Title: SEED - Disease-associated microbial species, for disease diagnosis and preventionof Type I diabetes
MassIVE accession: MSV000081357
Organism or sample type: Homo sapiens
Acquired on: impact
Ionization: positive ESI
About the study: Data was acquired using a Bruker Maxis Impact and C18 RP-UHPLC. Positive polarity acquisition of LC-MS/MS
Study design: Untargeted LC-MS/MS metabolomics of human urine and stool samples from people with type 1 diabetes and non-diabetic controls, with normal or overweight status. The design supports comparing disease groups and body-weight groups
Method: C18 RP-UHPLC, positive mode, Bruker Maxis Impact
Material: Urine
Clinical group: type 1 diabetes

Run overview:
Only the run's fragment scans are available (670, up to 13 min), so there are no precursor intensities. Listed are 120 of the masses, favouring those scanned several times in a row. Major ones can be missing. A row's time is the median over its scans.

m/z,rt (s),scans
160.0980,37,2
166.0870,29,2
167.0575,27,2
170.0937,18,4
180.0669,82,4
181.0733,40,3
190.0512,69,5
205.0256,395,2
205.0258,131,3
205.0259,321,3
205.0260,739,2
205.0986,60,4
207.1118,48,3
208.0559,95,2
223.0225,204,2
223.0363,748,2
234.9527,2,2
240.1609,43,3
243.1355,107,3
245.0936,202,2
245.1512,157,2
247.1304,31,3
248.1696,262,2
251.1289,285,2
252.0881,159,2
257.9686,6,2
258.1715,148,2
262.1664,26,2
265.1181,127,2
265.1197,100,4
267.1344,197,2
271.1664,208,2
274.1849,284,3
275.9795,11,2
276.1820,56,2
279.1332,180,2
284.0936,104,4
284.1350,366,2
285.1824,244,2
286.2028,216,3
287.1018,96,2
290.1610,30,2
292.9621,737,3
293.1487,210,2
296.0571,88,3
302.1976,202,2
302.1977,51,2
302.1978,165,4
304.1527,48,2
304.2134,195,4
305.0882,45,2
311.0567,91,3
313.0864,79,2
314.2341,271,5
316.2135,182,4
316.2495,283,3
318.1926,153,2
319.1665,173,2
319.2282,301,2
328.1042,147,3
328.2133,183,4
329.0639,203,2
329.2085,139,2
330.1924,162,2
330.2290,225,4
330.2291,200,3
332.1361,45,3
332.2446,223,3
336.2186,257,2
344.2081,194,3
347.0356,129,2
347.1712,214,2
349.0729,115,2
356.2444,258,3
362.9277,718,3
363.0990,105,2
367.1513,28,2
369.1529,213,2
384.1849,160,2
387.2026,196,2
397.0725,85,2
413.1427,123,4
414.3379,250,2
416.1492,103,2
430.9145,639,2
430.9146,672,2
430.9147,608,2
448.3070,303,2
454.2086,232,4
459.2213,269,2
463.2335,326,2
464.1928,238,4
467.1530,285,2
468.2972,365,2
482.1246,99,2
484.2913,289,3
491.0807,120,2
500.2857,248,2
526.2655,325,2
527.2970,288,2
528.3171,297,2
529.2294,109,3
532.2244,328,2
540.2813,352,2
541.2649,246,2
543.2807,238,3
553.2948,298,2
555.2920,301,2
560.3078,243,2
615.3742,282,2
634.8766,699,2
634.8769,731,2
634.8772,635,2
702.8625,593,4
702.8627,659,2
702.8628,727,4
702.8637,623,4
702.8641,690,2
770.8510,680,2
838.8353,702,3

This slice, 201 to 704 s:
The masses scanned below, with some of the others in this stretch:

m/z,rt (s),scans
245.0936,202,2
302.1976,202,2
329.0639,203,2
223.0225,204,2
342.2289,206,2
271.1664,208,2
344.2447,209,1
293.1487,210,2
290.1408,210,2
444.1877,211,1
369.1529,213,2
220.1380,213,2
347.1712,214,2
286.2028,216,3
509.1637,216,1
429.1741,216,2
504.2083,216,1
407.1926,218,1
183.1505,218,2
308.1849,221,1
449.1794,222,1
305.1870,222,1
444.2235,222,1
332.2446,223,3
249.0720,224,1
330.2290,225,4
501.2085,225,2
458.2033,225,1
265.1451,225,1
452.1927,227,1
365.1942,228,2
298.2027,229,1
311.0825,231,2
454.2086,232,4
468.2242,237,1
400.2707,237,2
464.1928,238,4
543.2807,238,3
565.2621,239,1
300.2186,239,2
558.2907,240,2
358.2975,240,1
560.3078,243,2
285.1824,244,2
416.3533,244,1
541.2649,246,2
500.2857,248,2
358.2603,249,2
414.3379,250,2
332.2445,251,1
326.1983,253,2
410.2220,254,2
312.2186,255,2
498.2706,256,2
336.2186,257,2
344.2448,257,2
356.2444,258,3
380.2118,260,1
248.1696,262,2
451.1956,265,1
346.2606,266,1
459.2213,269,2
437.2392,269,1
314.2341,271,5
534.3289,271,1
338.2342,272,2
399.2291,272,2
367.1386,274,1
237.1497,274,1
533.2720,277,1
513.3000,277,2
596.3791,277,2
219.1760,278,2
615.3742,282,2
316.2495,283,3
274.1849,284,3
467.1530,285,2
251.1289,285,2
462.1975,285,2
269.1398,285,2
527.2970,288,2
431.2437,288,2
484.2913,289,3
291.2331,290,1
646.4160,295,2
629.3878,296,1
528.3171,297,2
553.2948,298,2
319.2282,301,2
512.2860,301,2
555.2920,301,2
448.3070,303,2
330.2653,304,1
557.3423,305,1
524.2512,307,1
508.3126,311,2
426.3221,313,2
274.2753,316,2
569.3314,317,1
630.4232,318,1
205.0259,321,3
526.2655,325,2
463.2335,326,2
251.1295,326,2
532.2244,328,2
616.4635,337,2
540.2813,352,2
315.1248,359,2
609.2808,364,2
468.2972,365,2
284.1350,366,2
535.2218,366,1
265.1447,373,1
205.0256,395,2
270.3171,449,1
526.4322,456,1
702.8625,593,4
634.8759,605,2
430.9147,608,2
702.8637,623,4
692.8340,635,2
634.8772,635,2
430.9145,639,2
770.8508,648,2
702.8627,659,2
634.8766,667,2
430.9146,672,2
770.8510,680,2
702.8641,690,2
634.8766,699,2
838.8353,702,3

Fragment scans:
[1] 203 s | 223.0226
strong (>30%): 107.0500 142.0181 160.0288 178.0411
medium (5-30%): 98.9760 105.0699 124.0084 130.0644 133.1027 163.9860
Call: Unknown.

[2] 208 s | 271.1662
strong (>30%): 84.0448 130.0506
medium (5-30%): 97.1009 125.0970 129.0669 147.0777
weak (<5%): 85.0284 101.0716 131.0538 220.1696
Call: Likely formula C13H22N2O4 ([M+H]+, ion C13H23N2O4+).
Assigned peaks: 84.0448 = C4H6NO+ | 85.0284 = C4H5O2+ | 97.1009 = C7H13+ | 101.0716 = C4H9N2O+ | 125.0970 = C8H13O+ | 129.0669 = C5H9N2O2+ | 130.0506 = C5H8NO3+ | 147.0777 = C5H11N2O3+

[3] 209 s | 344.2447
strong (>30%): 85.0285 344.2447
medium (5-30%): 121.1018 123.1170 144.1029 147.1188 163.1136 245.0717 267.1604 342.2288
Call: Lipid: CAR 11:1;O (C18H33NO5, [M+H]+).
Assigned peaks: 85.0285 = C4H5O2+ | 121.1018 = C9H13+ | 123.1170 = C9H15+ | 144.1029 = C7H14NO2+ | 163.1136 = C11H15O+ | 267.1604 = C15H23O4+ | 344.2447 = C18H34NO5+ precursor

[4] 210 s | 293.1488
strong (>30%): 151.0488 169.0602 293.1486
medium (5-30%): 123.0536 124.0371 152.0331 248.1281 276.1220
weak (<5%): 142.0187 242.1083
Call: Appears at about the same time as scan 2, and together they fit one molecule, C13H22N2O4, as [M+H]+ there and [M+Na]+ here. Tentatively the lipid FA 8:1 amide of glutamine (C13H22N2O4, [M+Na]+).
Assigned peaks: 123.0536 = C4H8N2NaO+ | 124.0371 = C4H7NNaO2+ | 151.0488 = C5H8N2NaO2+ | 152.0331 = C5H7NNaO3+ | 169.0602 = C5H10N2NaO3+ | 248.1281 = C12H19NNaO3+ (CH3NO lost) | 276.1220 = C13H19NNaO4+ (NH3 lost) | 293.1486 = C13H22N2NaO4+ precursor

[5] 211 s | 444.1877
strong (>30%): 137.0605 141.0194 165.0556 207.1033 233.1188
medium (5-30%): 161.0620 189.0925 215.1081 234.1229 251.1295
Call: Likely formula C20H26O10 ([M+NH4]+, ion C20H30NO10+). Class: Organooxygen compounds.
Chance of each structure for C20H26O10 [M+NH4]+: 13% delta-CEHC glucuronide, Cc1cc(OC2OC(C(=O)O)C(O)C(O)C2O)cc2c1OC(C)(CCC(=O)O)CC2 | 87% not listed
Assigned peaks: 137.0605 = C8H9O2+ | 141.0194 = C6H5O4+ | 165.0556 = C9H9O3+ | 189.0925 = C12H13O2+ | 207.1033 = C12H15O3+ | 215.1081 = C14H15O2+ | 233.1188 = C14H17O3+ | 251.1295 = C14H19O4+

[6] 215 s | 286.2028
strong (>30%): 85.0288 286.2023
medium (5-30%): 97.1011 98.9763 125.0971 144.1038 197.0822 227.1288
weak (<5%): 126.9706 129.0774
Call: acylcarnitine; CAR 8:1; C15H27NO4; [M+H]+. The chain is known only by its carbons and double bonds.
Assigned peaks: 85.0288 = C4H5O2+ | 97.1011 = C7H13+ | 125.0971 = C8H13O+ | 144.1038 = C7H14NO2+ | 227.1288 = C12H19O4+ (C3H9N lost) | 286.2023 = C15H28NO4+ precursor

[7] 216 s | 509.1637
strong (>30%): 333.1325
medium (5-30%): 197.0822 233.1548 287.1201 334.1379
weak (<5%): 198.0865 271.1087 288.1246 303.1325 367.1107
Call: Ion formula probably C22H30NaO12+.
Assigned peaks: 197.0822 = C10H13O4+ | 233.1548 = C15H21O2+ | 333.1325 = C16H22NaO6+

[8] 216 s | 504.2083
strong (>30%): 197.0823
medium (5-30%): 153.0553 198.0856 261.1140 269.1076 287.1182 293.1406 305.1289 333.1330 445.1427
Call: Ion formula probably C22H34NO12+.
Assigned peaks: 153.0553 = C8H9O3+ | 197.0823 = C10H13O4+ | 261.1140 = C15H17O4+ | 293.1406 = C16H21O5+ | 305.1289 = C16H19NO5+•

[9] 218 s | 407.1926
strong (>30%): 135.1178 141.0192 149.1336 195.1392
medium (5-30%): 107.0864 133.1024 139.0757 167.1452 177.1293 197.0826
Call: Likely formula C18H30O10 ([M+H]+, ion C18H31O10+).
Assigned peaks: 107.0864 = C8H11+ | 133.1024 = C10H13+ | 135.1178 = C10H15+ | 139.0757 = C8H11O2+ | 141.0192 = C6H5O4+ | 149.1336 = C11H17+ | 177.1293 = C12H17O+ | 195.1392 = C12H19O2+ | 197.0826 = C10H13O4+

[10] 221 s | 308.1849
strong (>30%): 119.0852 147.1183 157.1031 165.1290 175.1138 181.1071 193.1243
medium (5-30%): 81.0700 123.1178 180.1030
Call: Comes out with scan 6, and together they fit one molecule, C15H27NO4, as [M+H]+ there and [M+Na]+ here. From this scan alone: Ion formula probably C17H26NO4+. A better scan would help confirm this.
Assigned peaks: 81.0700 = C6H9+ | 119.0852 = C9H11+ | 123.1178 = C9H15+ | 147.1183 = C11H15+ | 157.1031 = C12H13+ | 165.1290 = C11H17O+ | 175.1138 = C12H15O+ | 180.1030 = C10H14NO2+ | 193.1243 = C12H17O2+

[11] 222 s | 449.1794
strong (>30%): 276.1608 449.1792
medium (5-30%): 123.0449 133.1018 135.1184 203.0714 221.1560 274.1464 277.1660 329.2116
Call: Composition C21H30NaO9+; not identified further. This ion alone may not settle the call. Some main peaks are unassigned, so the spectrum may be mixed.

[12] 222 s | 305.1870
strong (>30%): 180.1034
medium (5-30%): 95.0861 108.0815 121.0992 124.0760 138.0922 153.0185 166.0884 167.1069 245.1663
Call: Composition C17H25N2O3+; not identified further.
Assigned peaks: 95.0861 = C7H11+ | 108.0815 = C7H10N+ | 124.0760 = C7H10NO+ | 138.0922 = C8H12NO+ | 167.1069 = C10H15O2+ | 180.1034 = C10H14NO2+ | 245.1663 = C15H21N2O+ (C2H4O2 lost)

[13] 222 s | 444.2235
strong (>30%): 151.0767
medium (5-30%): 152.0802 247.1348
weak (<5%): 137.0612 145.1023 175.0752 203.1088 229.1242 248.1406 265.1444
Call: Likely formula C21H30O9 ([M+NH4]+, ion C21H34NO9+).
Chance of each structure for C21H30O9 [M+NH4]+: 37% gamma-CEHC Glc, Cc1c(OC2OC(CO)C(O)C(O)C2O)cc2c(c1C)OC(C)(CCC(=O)O)CC2 | 63% not listed
Assigned peaks: 151.0767 = C9H11O2+ | 203.1088 = C13H15O2+ | 247.1348 = C15H19O3+

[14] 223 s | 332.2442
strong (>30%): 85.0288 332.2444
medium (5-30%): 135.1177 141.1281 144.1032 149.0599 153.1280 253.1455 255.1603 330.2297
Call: Level 3: CAR 10:0;O | C17H33NO5 | [M+H]+.
Assigned peaks: 85.0288 = C4H5O2+ | 135.1177 = C10H15+ | 141.1281 = C9H17O+ | 144.1032 = C7H14NO2+ | 149.0599 = C9H9O2+ | 153.1280 = C10H17O+ | 255.1603 = C14H23O4+ | 332.2444 = C17H34NO5+ precursor

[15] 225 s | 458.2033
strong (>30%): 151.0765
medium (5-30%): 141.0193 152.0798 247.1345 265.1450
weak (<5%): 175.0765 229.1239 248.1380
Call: Likely formula C21H28O10 ([M+NH4]+, ion C21H32NO10+). Class: Organooxygen compounds.
Chance of each structure for C21H28O10 [M+NH4]+: 45% gamma-CEHC glucuronide, Cc1c(OC2OC(C(=O)O)C(O)C(O)C2O)cc2c(c1C)OC(C)(CCC(=O)O)CC2 | 55% not listed
Assigned peaks: 141.0193 = C6H5O4+ | 151.0765 = C9H11O2+ | 247.1345 = C15H19O3+ | 265.1450 = C15H21O4+

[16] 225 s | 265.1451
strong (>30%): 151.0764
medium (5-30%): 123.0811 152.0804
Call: Gamma-CEHC, C15H20O4, [M+H]+, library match (level 2). SMILES Cc1c(O)cc2c(c1C)OC(C)(CCC(=O)O)CC2.
Assigned peaks: 123.0811 = C8H11O+ | 151.0764 = C9H11O2+

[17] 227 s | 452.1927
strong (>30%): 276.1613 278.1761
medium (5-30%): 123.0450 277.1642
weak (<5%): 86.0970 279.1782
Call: Likely formula C22H29NO9 ([M+H]+, ion C22H30NO9+). Class: Organooxygen compounds.
Assigned peaks: 86.0970 = C5H12N+ | 123.0450 = C7H7O2+ | 276.1613 = C16H22NO3+ | 278.1761 = C16H24NO3+

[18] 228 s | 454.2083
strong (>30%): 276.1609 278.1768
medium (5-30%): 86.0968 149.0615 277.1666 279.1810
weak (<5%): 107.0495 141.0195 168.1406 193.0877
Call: Likely formula C22H31NO9 ([M+H]+, ion C22H32NO9+). Class: Organooxygen compounds.
Chance of each structure for C22H31NO9 [M+H]+: 12% O=C(O)C1OC(Oc2cc(CCCCC(=O)N3CCCCC3)ccc2O)C(O)C(O)C1O (in silico) | 10% O=C(O)C1OC(Oc2ccc(CCCCC(=O)N3CCCCC3)cc2O)C(O)C(O)C1O (in silico) | 78% not listed
Assigned peaks: 86.0968 = C5H12N+ | 107.0495 = C7H7O+ | 141.0195 = C6H5O4+ | 149.0615 = C9H9O2+ | 276.1609 = C16H22NO3+ | 278.1768 = C16H24NO3+

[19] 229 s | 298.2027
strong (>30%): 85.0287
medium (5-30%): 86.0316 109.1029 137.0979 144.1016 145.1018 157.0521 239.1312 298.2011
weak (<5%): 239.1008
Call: Lipid: CAR 9:2 (C16H27NO4, [M+H]+). The chain is known only by its carbons and double bonds.
Assigned peaks: 85.0287 = C4H5O2+ | 109.1029 = C8H13+ | 137.0979 = C9H13O+ | 144.1016 = C7H14NO2+ | 145.1018 = C11H13+ | 298.2011 = C16H28NO4+ precursor

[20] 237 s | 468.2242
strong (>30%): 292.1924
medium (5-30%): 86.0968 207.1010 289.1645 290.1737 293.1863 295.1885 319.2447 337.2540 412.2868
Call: Likely formula C23H33NO9 ([M+H]+, ion C23H34NO9+).
Chance of each structure for C23H33NO9 [M+H]+: 21% COc1cc(CCCCC(=O)N2CCCCC2)ccc1OC1OC(C(=O)O)C(O)C(O)C1O (in silico) | 79% not listed
Assigned peaks: 86.0968 = C5H12N+ | 289.1645 = C14H25O6+ | 292.1924 = C17H26NO3+

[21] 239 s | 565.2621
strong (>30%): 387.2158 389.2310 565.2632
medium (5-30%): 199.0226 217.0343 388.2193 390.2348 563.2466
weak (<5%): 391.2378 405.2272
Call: Likely formula C27H42O11 ([M+Na]+, ion C27H42NaO11+).
Chance of each structure for C27H42O11 [M+Na]+: 46% Cortolone-3-glucuronide, CC12CC(OC3OC(C(=O)O)C(O)C(O)C3O)CCC1CCC1C2C(=O)CC2(C)C1CCC2(O)C(O)CO | 6% CC12CCC(O)CC1CCC1C2C(O)CC2(C)C1CCC2(O)C(=O)COC1OC(C(=O)O)C(O)C(O)C1O | 4% CC12CCC(OC3OC(C(=O)O)C(O)C(O)C3O)CC1CCC1C2C(O)CC2(C)C1CCC2(O)C(=O)CO | 44% not listed
Assigned peaks: 199.0226 = C6H8NaO6+ | 389.2310 = C21H34NaO5+ | 565.2632 = C27H42NaO11+ precursor

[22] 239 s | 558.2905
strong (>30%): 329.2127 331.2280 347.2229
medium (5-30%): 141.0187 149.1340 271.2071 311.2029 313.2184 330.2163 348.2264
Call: Likely formula C27H40O11 ([M+NH4]+, ion C27H44NO11+).
Chance of each structure for C27H40O11 [M+NH4]+: 19% CC12CCC(OC3OC(C(=O)O)C(O)C(O)C3O)CC1CCC1C2C(=O)CC2(C)C1CCC2(O)C(=O)CO | 19% CC12CCC(O)CC1CCC1C2C(=O)CC2(C)C1CCC2(O)C(=O)COC1OC(C(=O)O)C(O)C(O)C1O | 3% Tetrahydroaldosterone-3-glucuronide, CC12CCC(OC3OC(C(=O)O)C(O)C(O)C3O)CC1CCC1C2C2CC3(C(O)O2)C(C(=O)CO)CCC13 | 59% not listed
Assigned peaks: 141.0187 = C6H5O4+ | 149.1340 = C11H17+ | 271.2071 = C19H27O+ | 313.2184 = C21H29O2+ | 329.2127 = C21H29O3+ | 331.2280 = C21H31O3+ | 347.2229 = C21H31O4+

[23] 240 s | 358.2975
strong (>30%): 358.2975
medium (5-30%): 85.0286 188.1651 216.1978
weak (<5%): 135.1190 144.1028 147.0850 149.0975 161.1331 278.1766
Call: Ion formula probably C20H40NO4+.
Assigned peaks: 85.0286 = C4H5O2+ | 144.1028 = C7H14NO2+ | 149.0975 = C10H13O+ | 161.1331 = C12H17+ | 188.1651 = C10H22NO2+ | 216.1978 = C12H26NO2+ | 358.2975 = C20H40NO4+ precursor

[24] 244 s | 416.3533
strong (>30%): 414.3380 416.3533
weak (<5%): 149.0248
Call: Ion formula probably C27H46NO2+.

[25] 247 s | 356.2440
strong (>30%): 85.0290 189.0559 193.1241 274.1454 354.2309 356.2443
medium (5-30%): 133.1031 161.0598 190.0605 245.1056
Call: Level 3: CAR 12:2;O | C19H33NO5 | [M+H]+.
Assigned peaks: 85.0290 = C4H5O2+ | 161.0598 = C10H9O2+ | 189.0559 = C11H9O3+ | 193.1241 = C12H17O2+ | 356.2443 = C19H34NO5+ precursor

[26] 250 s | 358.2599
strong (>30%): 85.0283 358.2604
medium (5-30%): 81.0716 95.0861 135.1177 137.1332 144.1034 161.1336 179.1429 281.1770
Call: Fragments are those of a acylcarnitine. Mass fits CAR 12:1;O, C19H35NO5, as [M+H]+.
Assigned peaks: 85.0283 = C4H5O2+ | 95.0861 = C7H11+ | 135.1177 = C10H15+ | 137.1332 = C10H17+ | 144.1034 = C7H14NO2+ | 161.1336 = C12H17+ | 179.1429 = C12H19O+ | 281.1770 = C16H25O4+ | 358.2604 = C19H36NO5+ precursor

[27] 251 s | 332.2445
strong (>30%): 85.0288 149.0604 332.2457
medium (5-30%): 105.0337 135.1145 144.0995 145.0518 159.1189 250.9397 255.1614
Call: Composition C17H34NO5+; not identified further.
Assigned peaks: 85.0288 = C4H5O2+ | 105.0337 = C7H5O+ | 149.0604 = C9H9O2+ | 255.1614 = C14H23O4+ | 332.2457 = C17H34NO5+ precursor

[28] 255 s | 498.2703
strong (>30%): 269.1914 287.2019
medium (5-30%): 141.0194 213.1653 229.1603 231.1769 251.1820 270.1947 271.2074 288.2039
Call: Likely formula C25H36O9 ([M+NH4]+, ion C25H40NO9+).
Chance of each structure for C25H36O9 [M+NH4]+: 14% 11-Oxo-androsterone glucuronide, CC12CC(=O)C3C(CCC4CC(OC5OC(C(=O)O)C(O)C(O)C5O)CCC43C)C1CCC2=O | 86% not listed
Assigned peaks: 141.0194 = C6H5O4+ | 213.1653 = C16H21+ | 229.1603 = C16H21O+ | 231.1769 = C16H23O+ | 251.1820 = C19H23+ | 269.1914 = C19H25O+ | 271.2074 = C19H27O+ | 287.2019 = C19H27O2+

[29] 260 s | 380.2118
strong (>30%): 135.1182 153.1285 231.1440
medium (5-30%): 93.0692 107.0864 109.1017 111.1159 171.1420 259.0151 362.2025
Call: Ion formula probably C17H34NO6S+.
Assigned peaks: 107.0864 = C8H11+ | 109.1017 = C8H13+ | 135.1182 = C10H15+ | 153.1285 = C10H17O+ | 231.1440 = C12H23O2S+ | 362.2025 = C17H32NO5S+ (H2O lost)

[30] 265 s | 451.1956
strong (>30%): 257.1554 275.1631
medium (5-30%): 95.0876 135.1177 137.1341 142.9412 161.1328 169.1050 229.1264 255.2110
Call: Likely formula C21H32O9 ([M+Na]+, ion C21H32NaO9+).
Assigned peaks: 135.1177 = C10H15+ | 137.1341 = C10H17+ | 161.1328 = C12H17+ | 257.1554 = C17H21O2+ | 275.1631 = C15H24NaO3+

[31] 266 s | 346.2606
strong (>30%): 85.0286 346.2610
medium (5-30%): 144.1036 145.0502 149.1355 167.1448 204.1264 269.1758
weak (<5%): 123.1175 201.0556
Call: [M+H]+ of CAR 11:0;O, C18H35NO5 (rule-based lipid annotation).
Assigned peaks: 85.0286 = C4H5O2+ | 123.1175 = C9H15+ | 144.1036 = C7H14NO2+ | 145.0502 = C6H9O4+ | 167.1448 = C11H19O+ | 269.1758 = C15H25O4+ | 346.2610 = C18H36NO5+ precursor

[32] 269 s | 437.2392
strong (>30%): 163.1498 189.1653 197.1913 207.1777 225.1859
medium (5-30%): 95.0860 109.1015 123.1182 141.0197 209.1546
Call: Likely formula C20H36O10 ([M+H]+, ion C20H37O10+). Class: Fatty Acyls.
Assigned peaks: 95.0860 = C7H11+ | 109.1015 = C8H13+ | 123.1182 = C9H15+ | 141.0197 = C6H5O4+ | 163.1498 = C12H19+ | 189.1653 = C14H21+ | 197.1913 = C13H25O+ | 209.1546 = C13H21O2+ | 225.1859 = C14H25O2+

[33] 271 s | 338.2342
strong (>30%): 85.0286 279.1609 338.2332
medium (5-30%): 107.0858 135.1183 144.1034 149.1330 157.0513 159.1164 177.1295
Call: Lipid: CAR 12:3 (C19H31NO4, [M+H]+).
Assigned peaks: 85.0286 = C4H5O2+ | 107.0858 = C8H11+ | 135.1183 = C10H15+ | 144.1034 = C7H14NO2+ | 149.1330 = C11H17+ | 157.0513 = C7H9O4+ | 177.1295 = C12H17O+ | 279.1609 = C16H23O4+ (C3H9N lost) | 338.2332 = C19H32NO4+ precursor

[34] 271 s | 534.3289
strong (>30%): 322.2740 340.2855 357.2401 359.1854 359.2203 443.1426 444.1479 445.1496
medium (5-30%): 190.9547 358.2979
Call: Neutral losses: C6H8O6 to 358.2979.

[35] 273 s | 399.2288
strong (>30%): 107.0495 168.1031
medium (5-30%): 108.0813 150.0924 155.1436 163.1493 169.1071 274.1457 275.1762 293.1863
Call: Likely formula C23H30N2O4 ([M+H]+, ion C23H31N2O4+).
Assigned peaks: 107.0495 = C7H7O+ | 108.0813 = C7H10N+ | 150.0924 = C9H12NO+ | 155.1436 = C10H19O+ | 163.1493 = C12H19+ | 168.1031 = C9H14NO2+ | 274.1457 = C16H20NO3+ | 275.1762 = C16H23N2O2+ | 293.1863 = C16H25N2O3+

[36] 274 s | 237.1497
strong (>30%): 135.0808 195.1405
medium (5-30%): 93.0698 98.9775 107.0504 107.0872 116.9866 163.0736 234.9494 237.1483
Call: Ion formula probably C14H21O3+. This ion alone may not settle the call.
Assigned peaks: 93.0698 = C7H9+ | 107.0504 = C7H7O+ | 107.0872 = C8H11+ | 135.0808 = C9H11O+ | 237.1483 = C14H21O3+ precursor

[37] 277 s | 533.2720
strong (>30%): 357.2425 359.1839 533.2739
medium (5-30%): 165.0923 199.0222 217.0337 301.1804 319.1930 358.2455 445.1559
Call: Likely formula C27H42O9 ([M+Na]+, ion C27H42NaO9+). Class: Steroids and steroid derivatives.
Chance of each structure for C27H42O9 [M+Na]+: 18% 17alpha-hydroxypregnanolone glucuronide, CC(=O)C1(O)CCC2C3CCC4CC(OC5OC(C(=O)O)C(O)C(O)C5O)CCC4(C)C3CCC21C | 6% CC12CCC(O)CC1CCC1C2CCC2(C)C(C(=O)COC3OC(C(=O)O)C(O)C(O)C3O)CCC12 | 4% CC12CCC(OC3OC(C(=O)O)C(O)C(O)C3O)CC1CCC1C2CCC2(C)C(C(=O)CO)CCC12 | 72% not listed
Assigned peaks: 165.0923 = C10H13O2+ | 199.0222 = C6H8NaO6+ | 217.0337 = C6H10NaO7+ | 319.1930 = C19H27O4+ | 357.2425 = C21H34NaO3+ | 359.1839 = C19H28NaO5+ | 533.2739 = C27H42NaO9+ precursor

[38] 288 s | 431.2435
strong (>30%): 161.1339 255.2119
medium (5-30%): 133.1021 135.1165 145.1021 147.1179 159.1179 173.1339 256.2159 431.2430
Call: Likely Androsterone glucuronide, CC12CCC3C(CCC4CC(OC5OC(C(=O)O)C(O)C(O)C5O)CCC43C)C1CCC2=O or a close isomer (C25H38O8, [M+H-2H2O]+). Class: Steroids and steroid derivatives.
Assigned peaks: 133.1021 = C10H13+ | 135.1165 = C10H15+ | 145.1021 = C11H13+ | 147.1179 = C11H15+ | 159.1179 = C12H15+ | 161.1339 = C12H17+ | 173.1339 = C13H17+ | 255.2119 = C19H27+ | 431.2430 = C25H35O6+ precursor

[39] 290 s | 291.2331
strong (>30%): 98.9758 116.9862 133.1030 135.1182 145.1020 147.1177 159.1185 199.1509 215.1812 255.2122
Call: Composition C19H31O2+; not identified further. Class: Steroids and steroid derivatives.
Chance of each structure for C19H30O2 [M+H]+: 26% androst-5-en-3beta,17beta-diol, CC12CCC(O)CC1=CCC1C2CCC2(C)C(O)CCC12 | 7% Androsterone, CC12CCC3C(CCC4CC(O)CCC43C)C1CCC2=O | 5% 3-Hydroxyandrostan-16-one, CC12CCC3C(CCC4CC(O)CCC43C)C1CC(=O)C2 | 62% not listed
Assigned peaks: 133.1030 = C10H13+ | 135.1182 = C10H15+ | 145.1020 = C11H13+ | 147.1177 = C11H15+ | 159.1185 = C12H15+ | 215.1812 = C16H23+ (C3H8O2 lost) | 255.2122 = C19H27+ (2 H2O lost)

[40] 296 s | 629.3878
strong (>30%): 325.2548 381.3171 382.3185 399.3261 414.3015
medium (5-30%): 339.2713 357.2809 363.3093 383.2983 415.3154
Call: Not annotated.

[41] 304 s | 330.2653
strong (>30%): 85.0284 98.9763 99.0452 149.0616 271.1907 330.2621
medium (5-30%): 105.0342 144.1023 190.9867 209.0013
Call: Fragments are those of a acylcarnitine. Mass fits CAR 11:0, C18H35NO4, as [M+H]+.
Assigned peaks: 85.0284 = C4H5O2+ | 99.0452 = C5H7O2+ | 105.0342 = C7H5O+ | 144.1023 = C7H14NO2+ | 149.0616 = C9H9O2+ | 271.1907 = C15H27O4+ (C3H9N lost) | 330.2621 = C18H36NO4+ precursor

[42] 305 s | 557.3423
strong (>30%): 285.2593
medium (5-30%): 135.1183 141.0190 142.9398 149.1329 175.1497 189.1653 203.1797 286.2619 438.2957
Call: Likely formula C28H45NO9 ([M+NH4]+, ion C28H49N2O9+). Class: Steroids and steroid derivatives.
Chance of each structure for C28H45NO9 [M+NH4]+: 7% CC(OC1OC(C(=O)O)C(O)C(O)C1O)C1CCC2C3CCC4CC(OC(N)=O)CCC4(C)C3CCC12C (in silico) | 3% CC(OC(N)=O)C1CCC2C3CCC4CC(OC5OC(C(=O)O)C(O)C(O)C5O)CCC4(C)C3CCC12C (in silico) | 90% not listed
Assigned peaks: 135.1183 = C10H15+ | 141.0190 = C6H5O4+ | 149.1329 = C11H17+ | 175.1497 = C13H19+ | 189.1653 = C14H21+ | 203.1797 = C15H23+ | 285.2593 = C21H33+

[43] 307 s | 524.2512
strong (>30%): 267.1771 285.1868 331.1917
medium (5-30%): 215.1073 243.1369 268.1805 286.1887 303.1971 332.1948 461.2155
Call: Likely formula C26H34O10 ([M+NH4]+, ion C26H38NO10+). Class: Prenol lipids.
Assigned peaks: 215.1073 = C14H15O2+ | 267.1771 = C19H23O+ | 285.1868 = C19H25O2+ | 303.1971 = C19H27O3+ | 331.1917 = C20H27O4+

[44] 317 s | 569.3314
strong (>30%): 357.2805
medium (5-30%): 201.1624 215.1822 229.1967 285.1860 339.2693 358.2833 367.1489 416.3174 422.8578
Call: [M+H]+ of C30H48O10; a weak lead is CC(CCC(=O)O)C1CCC2C3C(O)CC4CC(OC5OC(C(=O)O)C(O)C(O)C5O)CCC4(C)C3CCC12C or something close to it. A better scan would help confirm this.
Assigned peaks: 229.1967 = C17H25+ | 285.1860 = C19H25O2+ | 339.2693 = C24H35O+ | 357.2805 = C24H37O2+

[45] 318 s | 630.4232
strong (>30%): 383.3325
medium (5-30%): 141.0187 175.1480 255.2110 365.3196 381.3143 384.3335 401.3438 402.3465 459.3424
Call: Likely formula C33H56O10 ([M+NH4]+, ion C33H60NO10+). Some main peaks are unassigned, so the spectrum may be mixed.

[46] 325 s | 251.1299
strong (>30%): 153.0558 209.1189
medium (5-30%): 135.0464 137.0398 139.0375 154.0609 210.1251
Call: Likely formula C14H18O4 ([M+H]+, ion C14H19O4+).
Assigned peaks: 153.0558 = C8H9O3+ (C6H10O lost) | 209.1189 = C12H17O3+ (C2H2O lost)

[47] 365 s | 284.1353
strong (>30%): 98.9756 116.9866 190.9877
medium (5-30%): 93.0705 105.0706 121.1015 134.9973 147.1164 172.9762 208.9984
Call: Fragments with one fitting formula: 121.1015 C9H13+.

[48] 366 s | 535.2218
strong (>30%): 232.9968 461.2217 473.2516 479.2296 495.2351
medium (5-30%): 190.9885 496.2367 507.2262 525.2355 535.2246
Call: Neutral losses: CO to 507.2262, C2H2O3 to 461.2217.

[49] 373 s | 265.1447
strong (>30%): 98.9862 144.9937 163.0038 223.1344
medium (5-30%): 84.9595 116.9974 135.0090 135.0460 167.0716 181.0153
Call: Ion formula probably C15H21O4+. Some main peaks are unassigned, so the spectrum may be mixed.

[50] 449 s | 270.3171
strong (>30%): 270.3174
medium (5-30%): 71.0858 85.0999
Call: Composition C18H40N+; not identified further.

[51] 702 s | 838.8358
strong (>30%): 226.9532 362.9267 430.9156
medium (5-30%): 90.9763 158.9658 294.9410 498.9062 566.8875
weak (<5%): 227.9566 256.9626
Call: Reads as salt cluster ion.

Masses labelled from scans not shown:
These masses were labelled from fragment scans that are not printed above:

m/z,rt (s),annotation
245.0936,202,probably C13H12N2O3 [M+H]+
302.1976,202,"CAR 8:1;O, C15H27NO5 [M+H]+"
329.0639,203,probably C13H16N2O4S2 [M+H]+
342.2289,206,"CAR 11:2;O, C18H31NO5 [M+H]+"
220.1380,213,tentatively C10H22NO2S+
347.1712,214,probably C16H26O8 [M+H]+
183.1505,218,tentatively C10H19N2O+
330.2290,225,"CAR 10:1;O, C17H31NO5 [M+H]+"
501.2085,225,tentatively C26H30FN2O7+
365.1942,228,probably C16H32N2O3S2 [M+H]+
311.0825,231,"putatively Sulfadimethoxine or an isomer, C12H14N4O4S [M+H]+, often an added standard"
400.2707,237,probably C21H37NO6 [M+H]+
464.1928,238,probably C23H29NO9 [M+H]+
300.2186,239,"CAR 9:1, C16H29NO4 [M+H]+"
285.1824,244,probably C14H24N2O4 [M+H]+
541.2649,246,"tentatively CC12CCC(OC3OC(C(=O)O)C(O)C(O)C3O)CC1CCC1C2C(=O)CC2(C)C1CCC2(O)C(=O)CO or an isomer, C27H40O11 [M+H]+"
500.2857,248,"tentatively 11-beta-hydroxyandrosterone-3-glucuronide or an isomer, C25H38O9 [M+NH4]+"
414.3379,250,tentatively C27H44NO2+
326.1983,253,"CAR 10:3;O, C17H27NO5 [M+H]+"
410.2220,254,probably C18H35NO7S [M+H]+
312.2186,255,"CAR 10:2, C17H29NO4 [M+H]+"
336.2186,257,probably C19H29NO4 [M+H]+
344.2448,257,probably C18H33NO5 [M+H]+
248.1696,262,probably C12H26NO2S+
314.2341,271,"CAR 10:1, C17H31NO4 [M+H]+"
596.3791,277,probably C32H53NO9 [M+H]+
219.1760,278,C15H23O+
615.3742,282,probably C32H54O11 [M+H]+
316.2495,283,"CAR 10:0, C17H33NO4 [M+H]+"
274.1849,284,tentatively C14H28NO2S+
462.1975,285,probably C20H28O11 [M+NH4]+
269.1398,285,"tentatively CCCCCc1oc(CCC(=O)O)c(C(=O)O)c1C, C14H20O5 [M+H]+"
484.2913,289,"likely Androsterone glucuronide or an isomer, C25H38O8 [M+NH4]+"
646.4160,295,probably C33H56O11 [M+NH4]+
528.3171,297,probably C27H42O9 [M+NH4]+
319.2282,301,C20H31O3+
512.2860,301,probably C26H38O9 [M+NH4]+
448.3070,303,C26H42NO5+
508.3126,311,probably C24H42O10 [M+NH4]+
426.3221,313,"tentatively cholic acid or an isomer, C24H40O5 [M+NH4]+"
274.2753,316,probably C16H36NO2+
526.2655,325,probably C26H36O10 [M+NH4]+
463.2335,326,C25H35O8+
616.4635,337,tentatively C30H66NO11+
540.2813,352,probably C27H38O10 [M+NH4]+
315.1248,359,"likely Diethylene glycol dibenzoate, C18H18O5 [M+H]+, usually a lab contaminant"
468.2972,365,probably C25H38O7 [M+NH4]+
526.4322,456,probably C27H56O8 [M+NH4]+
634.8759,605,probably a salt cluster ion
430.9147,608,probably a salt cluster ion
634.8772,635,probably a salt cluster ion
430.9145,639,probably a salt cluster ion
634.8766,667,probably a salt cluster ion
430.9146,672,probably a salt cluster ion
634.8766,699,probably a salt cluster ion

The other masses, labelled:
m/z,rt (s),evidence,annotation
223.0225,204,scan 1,not assigned
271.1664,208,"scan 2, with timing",probably [M+H]+ of the molecule that gives 293.1487 (tentatively FA 8:1 amide of glutamine)
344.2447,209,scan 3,"CAR 11:1;O, C18H33NO5 [M+H]+"
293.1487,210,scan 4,"tentatively FA 8:1 amide of glutamine, C13H22N2O4 [M+Na]+"
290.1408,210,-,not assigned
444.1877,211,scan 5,probably C20H26O10 [M+NH4]+
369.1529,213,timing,probably [M+Na]+ of the molecule that gives 347.1712 (C16H26O8)
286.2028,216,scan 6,"CAR 8:1, C15H27NO4 [M+H]+"
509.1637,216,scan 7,tentatively C22H30NaO12+
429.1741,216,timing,probably [M+Na]+ of the molecule that gives 407.1926 (C18H30O10)
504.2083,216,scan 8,tentatively C22H34NO12+
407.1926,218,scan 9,probably C18H30O10 [M+H]+
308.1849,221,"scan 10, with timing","tentatively C17H26NO4+, though it may just be [M+Na]+ of the molecule that gives 286.2028 (CAR 8:1)"
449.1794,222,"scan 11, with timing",probably [M+Na]+ of the molecule that gives 444.2235 (C21H30O9)
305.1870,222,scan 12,C17H25N2O3+
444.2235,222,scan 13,probably C21H30O9 [M+NH4]+
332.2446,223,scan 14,"CAR 10:0;O, C17H33NO5 [M+H]+"
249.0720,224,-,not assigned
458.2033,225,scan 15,probably C21H28O10 [M+NH4]+
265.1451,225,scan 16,"putatively Gamma-CEHC, C15H20O4 [M+H]+"
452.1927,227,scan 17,probably C22H29NO9 [M+H]+
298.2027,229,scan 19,"CAR 9:2, C16H27NO4 [M+H]+"
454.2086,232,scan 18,probably C22H31NO9 [M+H]+
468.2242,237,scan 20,probably C23H33NO9 [M+H]+
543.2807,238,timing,probably [M+H]+ of the molecule that gives 565.2621 (C27H42O11)
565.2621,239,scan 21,probably C27H42O11 [M+Na]+
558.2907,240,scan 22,probably C27H40O11 [M+NH4]+
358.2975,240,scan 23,tentatively C20H40NO4+
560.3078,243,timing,probably [M+NH4]+ of the molecule that gives 565.2621 (C27H42O11)
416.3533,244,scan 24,tentatively C27H46NO2+
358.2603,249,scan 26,"CAR 12:1;O, C19H35NO5 [M+H]+"
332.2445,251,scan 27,C17H34NO5+
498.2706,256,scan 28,probably C25H36O9 [M+NH4]+
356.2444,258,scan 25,"CAR 12:2;O, C19H33NO5 [M+H]+"
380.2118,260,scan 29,tentatively C17H34NO6S+
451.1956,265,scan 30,probably C21H32O9 [M+Na]+
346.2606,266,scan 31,"CAR 11:0;O, C18H35NO5 [M+H]+"
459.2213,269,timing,probably [M+Na]+ of the molecule that gives 437.2392 (C20H36O10)
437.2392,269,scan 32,probably C20H36O10 [M+H]+
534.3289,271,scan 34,not assigned
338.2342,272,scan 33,"CAR 12:3, C19H31NO4 [M+H]+"
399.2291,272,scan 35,probably C23H30N2O4 [M+H]+
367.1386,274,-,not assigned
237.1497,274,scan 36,tentatively C14H21O3+
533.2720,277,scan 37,probably C27H42O9 [M+Na]+
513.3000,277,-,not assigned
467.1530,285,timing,probably [M+Na]+ of the molecule that gives 462.1975 (C20H28O11)
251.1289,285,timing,probably [M+H-H2O]+ of the molecule that gives 269.1398 (tentatively CCCCCc1oc(CCC(=O)O)c(C(=O)O)c1C)
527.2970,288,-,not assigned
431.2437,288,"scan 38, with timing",probably [M+H-2H2O]+ of the molecule that gives 484.2913 (likely Androsterone glucuronide or an isomer)
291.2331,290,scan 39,C19H31O2+
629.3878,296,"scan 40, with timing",probably [M+H]+ of the molecule that gives 646.4160 (C33H56O11)
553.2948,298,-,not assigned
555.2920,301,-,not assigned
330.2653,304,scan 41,"CAR 11:0, C18H35NO4 [M+H]+"
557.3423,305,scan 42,probably C28H45NO9 [M+NH4]+
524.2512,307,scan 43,probably C26H34O10 [M+NH4]+
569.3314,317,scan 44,"tentatively CC(CCC(=O)O)C1CCC2C3C(O)CC4CC(OC5OC(C(=O)O)C(O)C(O)C5O)CCC4(C)C3CCC12C or an isomer, C30H48O10 [M+H]+"
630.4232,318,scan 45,probably C33H56O10 [M+NH4]+ (the spectrum may be mixed)
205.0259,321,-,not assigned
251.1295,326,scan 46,probably C14H18O4 [M+H]+
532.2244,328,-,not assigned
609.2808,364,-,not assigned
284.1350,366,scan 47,not assigned
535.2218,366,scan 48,not assigned
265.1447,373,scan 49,tentatively C15H21O4+ (the spectrum may be mixed)
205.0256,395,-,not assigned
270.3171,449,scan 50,probably C18H40N+
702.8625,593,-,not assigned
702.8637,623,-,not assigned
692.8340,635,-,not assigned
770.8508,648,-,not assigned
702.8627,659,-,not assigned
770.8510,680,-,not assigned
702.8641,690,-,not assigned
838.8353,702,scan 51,probably a salt cluster ion

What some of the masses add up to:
- At 210 s, 2 masses probably come from one molecule, tentatively FA 8:1 amide of glutamine (C13H22N2O4): 293.1487 [M+Na]+ and 271.1664 [M+H]+.
- At 214 s, 2 masses probably come from one molecule, C16H26O8: 347.1712 [M+H]+ and 369.1529 [M+Na]+.
- At 218 s, 2 masses probably come from one molecule, C18H30O10: 407.1926 [M+H]+ and 429.1741 [M+Na]+.
- At 222 s, 2 masses probably come from one molecule, C21H30O9: 444.2235 [M+NH4]+ and 449.1794 [M+Na]+.
- At 239 s, 3 masses probably come from one molecule, C27H42O11: 565.2621 [M+Na]+, 543.2807 [M+H]+ and 560.3078 [M+NH4]+.
- At 269 s, 2 masses probably come from one molecule, C20H36O10: 437.2392 [M+H]+ and 459.2213 [M+Na]+.
- At 285 s, 2 masses probably come from one molecule, C20H28O11: 462.1975 [M+NH4]+ and 467.1530 [M+Na]+.
- At 285 s, 2 masses probably come from one molecule, tentatively CCCCCc1oc(CCC(=O)O)c(C(=O)O)c1C (C14H20O5): 269.1398 [M+H]+ and 251.1289 [M+H-H2O]+.
- At 289 s, 2 masses probably come from one molecule, likely Androsterone glucuronide or an isomer (C25H38O8): 484.2913 [M+NH4]+ and 431.2437 [M+H-2H2O]+.
- At 295 s, 2 masses probably come from one molecule, C33H56O11: 646.4160 [M+NH4]+ and 629.3878 [M+H]+.